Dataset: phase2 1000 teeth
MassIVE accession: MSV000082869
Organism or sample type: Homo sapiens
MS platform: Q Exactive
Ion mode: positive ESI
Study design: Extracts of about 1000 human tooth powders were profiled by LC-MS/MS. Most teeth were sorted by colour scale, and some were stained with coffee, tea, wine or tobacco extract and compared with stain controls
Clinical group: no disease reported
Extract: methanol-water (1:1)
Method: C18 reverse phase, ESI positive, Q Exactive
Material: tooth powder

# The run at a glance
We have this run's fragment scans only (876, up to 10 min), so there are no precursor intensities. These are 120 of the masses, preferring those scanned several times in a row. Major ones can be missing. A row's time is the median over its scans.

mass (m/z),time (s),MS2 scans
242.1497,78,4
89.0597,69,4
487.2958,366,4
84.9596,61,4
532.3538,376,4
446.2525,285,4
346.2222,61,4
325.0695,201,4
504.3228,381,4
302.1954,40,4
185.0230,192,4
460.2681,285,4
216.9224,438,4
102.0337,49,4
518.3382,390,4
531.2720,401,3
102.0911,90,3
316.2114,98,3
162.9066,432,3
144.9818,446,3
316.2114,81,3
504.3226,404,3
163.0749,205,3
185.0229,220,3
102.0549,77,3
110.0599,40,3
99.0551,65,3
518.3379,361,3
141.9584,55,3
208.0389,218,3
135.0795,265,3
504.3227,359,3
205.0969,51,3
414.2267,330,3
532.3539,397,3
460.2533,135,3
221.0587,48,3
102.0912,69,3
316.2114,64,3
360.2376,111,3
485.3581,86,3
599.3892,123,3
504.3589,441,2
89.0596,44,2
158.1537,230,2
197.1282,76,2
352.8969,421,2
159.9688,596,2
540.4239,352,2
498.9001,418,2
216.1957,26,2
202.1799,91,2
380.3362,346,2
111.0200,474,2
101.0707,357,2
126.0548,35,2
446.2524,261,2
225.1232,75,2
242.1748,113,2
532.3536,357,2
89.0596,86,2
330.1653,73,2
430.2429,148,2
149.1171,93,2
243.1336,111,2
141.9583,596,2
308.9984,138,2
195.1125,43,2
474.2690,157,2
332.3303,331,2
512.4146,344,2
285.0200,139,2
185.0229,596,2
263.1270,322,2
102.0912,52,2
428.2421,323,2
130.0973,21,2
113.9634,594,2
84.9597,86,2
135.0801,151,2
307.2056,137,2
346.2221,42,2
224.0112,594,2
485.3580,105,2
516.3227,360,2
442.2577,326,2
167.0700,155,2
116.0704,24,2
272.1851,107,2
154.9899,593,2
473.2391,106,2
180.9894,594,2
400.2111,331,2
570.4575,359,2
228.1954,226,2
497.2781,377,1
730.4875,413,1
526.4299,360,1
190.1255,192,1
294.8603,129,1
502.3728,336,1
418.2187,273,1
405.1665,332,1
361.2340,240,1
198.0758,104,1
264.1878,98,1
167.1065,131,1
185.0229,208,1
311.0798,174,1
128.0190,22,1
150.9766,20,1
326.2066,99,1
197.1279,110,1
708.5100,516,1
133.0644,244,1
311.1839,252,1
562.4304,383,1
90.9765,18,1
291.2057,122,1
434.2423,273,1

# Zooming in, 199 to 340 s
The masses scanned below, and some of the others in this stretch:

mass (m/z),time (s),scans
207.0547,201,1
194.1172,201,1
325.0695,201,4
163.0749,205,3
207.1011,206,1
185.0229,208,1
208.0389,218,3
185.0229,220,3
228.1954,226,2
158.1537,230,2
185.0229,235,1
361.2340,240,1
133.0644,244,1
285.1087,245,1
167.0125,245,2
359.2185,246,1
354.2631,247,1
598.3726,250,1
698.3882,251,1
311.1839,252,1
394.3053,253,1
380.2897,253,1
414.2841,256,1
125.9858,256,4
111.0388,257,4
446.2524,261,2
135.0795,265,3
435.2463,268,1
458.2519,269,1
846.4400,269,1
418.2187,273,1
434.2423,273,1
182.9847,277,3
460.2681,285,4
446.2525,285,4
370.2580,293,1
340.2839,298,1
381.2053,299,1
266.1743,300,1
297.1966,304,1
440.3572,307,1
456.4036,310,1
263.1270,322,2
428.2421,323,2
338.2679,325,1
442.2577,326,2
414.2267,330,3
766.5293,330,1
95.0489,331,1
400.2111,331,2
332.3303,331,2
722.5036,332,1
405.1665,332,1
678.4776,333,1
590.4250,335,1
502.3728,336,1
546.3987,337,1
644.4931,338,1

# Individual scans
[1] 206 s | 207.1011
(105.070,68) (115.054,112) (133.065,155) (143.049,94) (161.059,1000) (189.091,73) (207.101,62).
Composition C12H15O3+; not identified further. (p = 1.00).
Peak assignments:
- 105.070: C8H9+ loss of C4H6O3
- 115.054: C9H7+ loss of C3H8O3
- 133.065: C9H9O+ loss of C3H6O2
- 143.049: C10H7O+
- 161.059: C10H9O2+ loss of C2H6O
- 189.091: C12H13O2+ loss of H2O
- 207.101: C12H15O3+ precursor

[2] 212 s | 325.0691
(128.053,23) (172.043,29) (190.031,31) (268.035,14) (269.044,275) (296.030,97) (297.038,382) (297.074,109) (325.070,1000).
Composition C18H13O6+; not identified further. (p = 0.98).
Peak assignments:
- 269.044: C15H9O5+ loss of C3H4O
- 297.038: C16H9O6+ loss of C2H4
- 297.074: C17H13O5+ loss of CO
- 325.070: C18H13O6+ precursor

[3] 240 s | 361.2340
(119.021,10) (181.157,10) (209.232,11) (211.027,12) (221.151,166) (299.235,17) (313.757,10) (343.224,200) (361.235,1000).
Ion C20H34NaO4+, likely [M+Na]+ of C20H34O4; structure open. (p = 0.97).
Peak assignments:
- 181.157: C10H22NaO+ loss of C10H12O3
- 221.151: C12H22NaO2+ loss of C8H12O2
- 299.235: C19H32NaO+ loss of CH2O3
- 343.224: C20H32NaO3+ loss of H2O
- 361.235: C20H34NaO4+ precursor

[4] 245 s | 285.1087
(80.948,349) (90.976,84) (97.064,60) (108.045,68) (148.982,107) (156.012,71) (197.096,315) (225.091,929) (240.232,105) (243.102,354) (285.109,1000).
Ion C15H18NaO4+, likely [M+Na]+ of C15H18O4; structure open. Another ion of the same compound would help confirm this. (p = 0.71).
Peak assignments:
- 97.064: C6H9O+ loss of C9H9NaO3
- 197.096: C14H13O+
- 225.091: C15H13O2+
- 243.102: C15H15O3+
- 285.109: C15H18NaO4+ precursor

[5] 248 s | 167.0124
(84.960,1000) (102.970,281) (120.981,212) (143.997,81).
Reads as inorganic or metal-containing ion. (p = 0.80)

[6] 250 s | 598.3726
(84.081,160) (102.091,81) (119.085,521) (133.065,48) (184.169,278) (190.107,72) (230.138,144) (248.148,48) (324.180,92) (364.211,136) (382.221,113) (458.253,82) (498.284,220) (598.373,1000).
Ranked ion formulas (unconfirmed): C35H52NO7+, score 0.64. Assuming C35H52NO7+: fragment formulas: 498.284 C29H40NO6+, 458.253 C26H36NO6+, 382.221 C20H32NO6+, 364.211 C20H30NO5+, 324.180 C17H26NO5+, 248.148 C11H22NO5+, 230.138 C11H20NO4+, 190.107 C8H16NO4+, 184.169 C11H22NO+, 133.065 C9H9O+, 119.085 C9H11+, 102.091 C5H12NO+, 84.081 C5H10N+. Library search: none.

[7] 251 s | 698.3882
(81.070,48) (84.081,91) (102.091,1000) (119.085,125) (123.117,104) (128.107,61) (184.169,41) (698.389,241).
By mass alone: 123.117 C9H15+, 119.085 C9H11+, 84.081 C5H10N+. Ranked ion formulas (unconfirmed): C39H56NO10+, score 0.48. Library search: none.

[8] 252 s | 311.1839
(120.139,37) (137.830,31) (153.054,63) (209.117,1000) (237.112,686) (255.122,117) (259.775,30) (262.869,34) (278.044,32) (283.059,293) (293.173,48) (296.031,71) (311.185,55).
Ion C17H27O5+, likely [M+H]+ of C17H26O5; structure open. (p = 0.81).
Peak assignments:
- 153.054: C8H9O3+ loss of C9H18O2
- 209.117: C12H17O3+ loss of C5H10O2
- 237.112: C13H17O4+ loss of C4H10O
- 255.122: C13H19O5+ loss of C4H8
- 311.185: C17H27O5+ precursor

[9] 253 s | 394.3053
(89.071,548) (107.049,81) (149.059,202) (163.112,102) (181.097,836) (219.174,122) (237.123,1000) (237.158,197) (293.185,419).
Ion formula probably C22H40N3O3+. (p = 0.66).
Peak assignments:
- 89.071: C3H9N2O+
- 107.049: C7H7O+
- 149.059: C9H9O2+
- 163.112: C11H15O+
- 181.097: C9H13N2O2+
- 219.174: C15H23O+ loss of C7H17N3O2
- 237.123: C12H17N2O3+ loss of C10H23N
- 293.185: C16H25N2O3+ loss of C6H15N

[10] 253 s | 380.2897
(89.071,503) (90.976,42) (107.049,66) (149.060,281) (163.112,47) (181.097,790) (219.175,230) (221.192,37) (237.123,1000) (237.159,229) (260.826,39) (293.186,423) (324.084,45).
Formula only (level 4): C21H37N3O3, [M+H]+.
Peak assignments:
- 89.071: C3H9N2O+
- 107.049: C7H7O+
- 149.060: C9H9O2+
- 163.112: C11H15O+
- 181.097: C9H13N2O2+ loss of C12H25NO
- 219.175: C15H23O+ loss of C6H15N3O2
- 237.123: C12H17N2O3+ loss of C9H21N
- 237.159: C13H21N2O2+ loss of C8H17NO
- 293.186: C16H25N2O3+ loss of C5H13N

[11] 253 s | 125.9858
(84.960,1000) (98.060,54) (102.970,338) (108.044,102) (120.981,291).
Likely calcium adduct ion: CaC3H4NO2+. (p = 0.65)

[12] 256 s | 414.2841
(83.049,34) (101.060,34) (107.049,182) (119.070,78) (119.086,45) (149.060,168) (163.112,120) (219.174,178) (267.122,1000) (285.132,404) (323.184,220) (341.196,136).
Composition C22H40NO6+; not identified further. Some main peaks are unassigned, so the spectrum may be mixed.

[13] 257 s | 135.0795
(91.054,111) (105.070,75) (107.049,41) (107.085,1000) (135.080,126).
Ion C9H11O+, likely [M+H]+ of C9H10O; structure open. (p = 0.88).
Structure candidates for C9H10O [M+H]+, most likely first:
- 3,4-Dimethylbenzaldehyde, Cc1ccc(C=O)cc1C (15%)
- 2,4-Dimethylbenzaldehyde, Cc1ccc(C=O)c(C)c1 (7%)
- 3,5-Dimethylbenzaldehyde, Cc1cc(C)cc(C=O)c1 (4%)
- none of these (74%)
Peak assignments:
- 91.054: C7H7+ loss of C2H4O
- 105.070: C8H9+ loss of CH2O
- 107.049: C7H7O+ loss of C2H4
- 107.085: C8H11+ loss of CO
- 135.080: C9H11O+ precursor

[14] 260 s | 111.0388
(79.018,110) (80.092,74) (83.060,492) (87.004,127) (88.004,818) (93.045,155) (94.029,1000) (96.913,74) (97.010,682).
No formula scored well. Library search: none.

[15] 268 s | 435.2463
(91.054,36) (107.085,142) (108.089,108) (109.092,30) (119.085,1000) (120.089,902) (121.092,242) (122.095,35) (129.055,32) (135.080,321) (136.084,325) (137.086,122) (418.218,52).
By mass alone: 119.085 C9H11+, 107.085 C8H11+. No formula scored well. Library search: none.

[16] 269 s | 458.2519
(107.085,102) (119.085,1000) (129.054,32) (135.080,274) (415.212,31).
Ion formula probably C26H36NO6+. Another ion of the same compound would help confirm this. (p = 0.68).
Peak assignments:
- 107.085: C8H11+
- 119.085: C9H11+
- 135.080: C9H11O+

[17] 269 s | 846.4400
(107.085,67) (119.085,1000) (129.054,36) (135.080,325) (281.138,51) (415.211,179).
Ion formula probably C48H64NO12+. Another ion of the same compound would help confirm this. (p = 0.65).
Peak assignments:
- 107.085: C8H11+
- 119.085: C9H11+
- 135.080: C9H11O+
- 281.138: C15H21O5+
- 415.211: C24H31O6+

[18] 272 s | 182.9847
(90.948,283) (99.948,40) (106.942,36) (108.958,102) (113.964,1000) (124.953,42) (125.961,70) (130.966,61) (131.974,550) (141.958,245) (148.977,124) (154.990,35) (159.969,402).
Likely iron adduct ion: FeC5H7N2O2+. (p = 0.91)

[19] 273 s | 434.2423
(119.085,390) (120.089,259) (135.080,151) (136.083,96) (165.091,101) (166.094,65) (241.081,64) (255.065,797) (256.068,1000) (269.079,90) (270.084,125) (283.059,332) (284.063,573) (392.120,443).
By mass alone: 119.085 C9H11+. No formula scored well. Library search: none.

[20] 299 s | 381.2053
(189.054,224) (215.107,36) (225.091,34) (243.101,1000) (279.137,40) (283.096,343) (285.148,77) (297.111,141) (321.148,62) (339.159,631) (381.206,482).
Composition C24H29O4+; not identified further. (p = 0.94).
Peak assignments:
- 189.054: C11H9O3+ loss of C13H20O
- 243.101: C15H15O3+ loss of C9H14O
- 283.096: C17H15O4+ loss of C7H14
- 285.148: C18H21O3+ loss of C6H8O
- 297.111: C18H17O4+ loss of C6H12
- 321.148: C21H21O3+ loss of C3H8O
- 339.159: C21H23O4+ loss of C3H6
- 381.206: C24H29O4+ precursor

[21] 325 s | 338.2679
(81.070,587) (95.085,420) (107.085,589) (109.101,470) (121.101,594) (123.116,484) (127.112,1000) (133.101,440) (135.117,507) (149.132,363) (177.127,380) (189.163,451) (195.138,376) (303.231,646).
Composition C20H36NO3+; not identified further. (p = 1.00).
Peak assignments:
- 81.070: C6H9+
- 95.085: C7H11+
- 107.085: C8H11+
- 109.101: C8H13+
- 121.101: C9H13+
- 123.116: C9H15+
- 127.112: C8H15O+
- 133.101: C10H13+
- 135.117: C10H15+
- 149.132: C11H17+ loss of C9H19NO3
- 177.127: C12H17O+ loss of C8H19NO2
- 189.163: C14H21+ loss of C6H15NO3
- 195.138: C12H19O2+ loss of C8H17NO
- 303.231: C20H31O2+ loss of H2O + NH3

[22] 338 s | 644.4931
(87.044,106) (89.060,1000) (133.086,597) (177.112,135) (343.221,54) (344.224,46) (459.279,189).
Ion C32H70NO11+, likely [M+NH4]+ of C32H66O11; structure open. (p = 0.90).
Structure candidates for C32H66O11 [M+NH4]+, most likely first:
- CCCCCCCCCCCCOCCOCCOCCOCCOCCOCCOCCOCCOCCOCCO (37%)
- CC(C)CC(C)CC(CC(C)C)OCCOCCOCCOCCOCCOCCOCCOCCOCCOCCO (6%)
- CCCCCCCCCCC(C)OCCOCCOCCOCCOCCOCCOCCOCCOCCOCCO (in silico) (4%)
- none of these (53%)
Peak assignments:
- 87.044: C4H7O2+
- 89.060: C4H9O2+
- 133.086: C6H13O3+
- 177.112: C8H17O4+
- 344.224: C21H30NO3+
- 459.279: C20H43O11+ loss of C12H27N

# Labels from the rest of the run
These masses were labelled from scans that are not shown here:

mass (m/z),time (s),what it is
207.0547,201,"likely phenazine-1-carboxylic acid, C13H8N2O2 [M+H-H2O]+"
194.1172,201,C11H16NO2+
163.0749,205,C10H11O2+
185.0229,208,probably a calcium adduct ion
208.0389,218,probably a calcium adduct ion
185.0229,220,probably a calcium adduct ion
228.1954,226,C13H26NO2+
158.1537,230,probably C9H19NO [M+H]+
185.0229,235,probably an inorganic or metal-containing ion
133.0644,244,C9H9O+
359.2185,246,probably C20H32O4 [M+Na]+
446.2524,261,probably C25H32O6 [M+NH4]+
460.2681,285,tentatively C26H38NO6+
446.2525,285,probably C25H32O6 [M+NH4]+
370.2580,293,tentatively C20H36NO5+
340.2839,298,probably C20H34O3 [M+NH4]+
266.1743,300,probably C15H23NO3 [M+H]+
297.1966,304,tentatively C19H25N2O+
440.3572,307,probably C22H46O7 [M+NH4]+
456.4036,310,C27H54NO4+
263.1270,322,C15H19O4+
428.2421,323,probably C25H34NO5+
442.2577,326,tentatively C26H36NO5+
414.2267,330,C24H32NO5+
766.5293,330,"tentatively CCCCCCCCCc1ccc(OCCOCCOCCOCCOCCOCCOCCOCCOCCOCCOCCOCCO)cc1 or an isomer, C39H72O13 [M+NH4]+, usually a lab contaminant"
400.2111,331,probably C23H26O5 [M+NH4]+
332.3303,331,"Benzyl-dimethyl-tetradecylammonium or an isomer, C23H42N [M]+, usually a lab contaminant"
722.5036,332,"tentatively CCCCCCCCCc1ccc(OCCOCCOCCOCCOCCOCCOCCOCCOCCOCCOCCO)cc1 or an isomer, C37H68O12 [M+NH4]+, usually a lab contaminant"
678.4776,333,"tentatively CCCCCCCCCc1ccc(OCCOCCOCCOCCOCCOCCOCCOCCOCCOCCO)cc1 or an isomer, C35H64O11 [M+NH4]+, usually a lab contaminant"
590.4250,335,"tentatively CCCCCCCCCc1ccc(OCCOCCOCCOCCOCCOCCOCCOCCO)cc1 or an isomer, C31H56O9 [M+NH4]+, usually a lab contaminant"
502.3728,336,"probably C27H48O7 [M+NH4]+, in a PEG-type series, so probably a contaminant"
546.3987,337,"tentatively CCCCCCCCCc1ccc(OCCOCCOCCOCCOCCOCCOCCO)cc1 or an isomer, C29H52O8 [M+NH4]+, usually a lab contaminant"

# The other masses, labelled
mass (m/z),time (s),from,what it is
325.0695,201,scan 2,C18H13O6+
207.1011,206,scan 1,C12H15O3+
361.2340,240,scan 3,probably C20H34O4 [M+Na]+
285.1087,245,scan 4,probably C15H18O4 [M+Na]+
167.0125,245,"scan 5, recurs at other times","probably an inorganic or metal-containing ion (perhaps background, or a peak's tail)"
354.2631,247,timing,probably [M+NH4]+ of the molecule that gives 359.2185 (C20H32O4)
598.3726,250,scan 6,no label
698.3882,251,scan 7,no label
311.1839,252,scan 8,probably C17H26O5 [M+H]+
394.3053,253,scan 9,tentatively C22H40N3O3+
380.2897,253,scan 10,probably C21H37N3O3 [M+H]+
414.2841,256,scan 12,probably C22H40NO6+ (the spectrum may be mixed)
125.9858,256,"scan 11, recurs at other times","probably a calcium adduct ion (perhaps background, or a peak's tail)"
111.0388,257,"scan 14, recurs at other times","no label (perhaps background, or a peak's tail)"
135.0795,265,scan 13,probably C9H10O [M+H]+
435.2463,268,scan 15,no label
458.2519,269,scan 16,tentatively C26H36NO6+
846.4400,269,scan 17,tentatively C48H64NO12+
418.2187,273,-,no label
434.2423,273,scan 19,no label
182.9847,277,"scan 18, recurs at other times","probably an iron adduct ion (perhaps background, or a peak's tail)"
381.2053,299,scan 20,C24H29O4+
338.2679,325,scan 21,C20H36NO3+
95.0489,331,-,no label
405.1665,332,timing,probably [M+Na]+ of the molecule that gives 400.2111 (C23H26O5)
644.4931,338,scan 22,"probably C32H66O11 [M+NH4]+, in a PEG-type series, so probably a contaminant"

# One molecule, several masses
- At 246 s, 2 masses probably come from one molecule, C20H32O4: 359.2185 [M+Na]+ and 354.2631 [M+NH4]+.
- At 331 s, 2 masses probably come from one molecule, C23H26O5: 400.2111 [M+NH4]+ and 405.1665 [M+Na]+.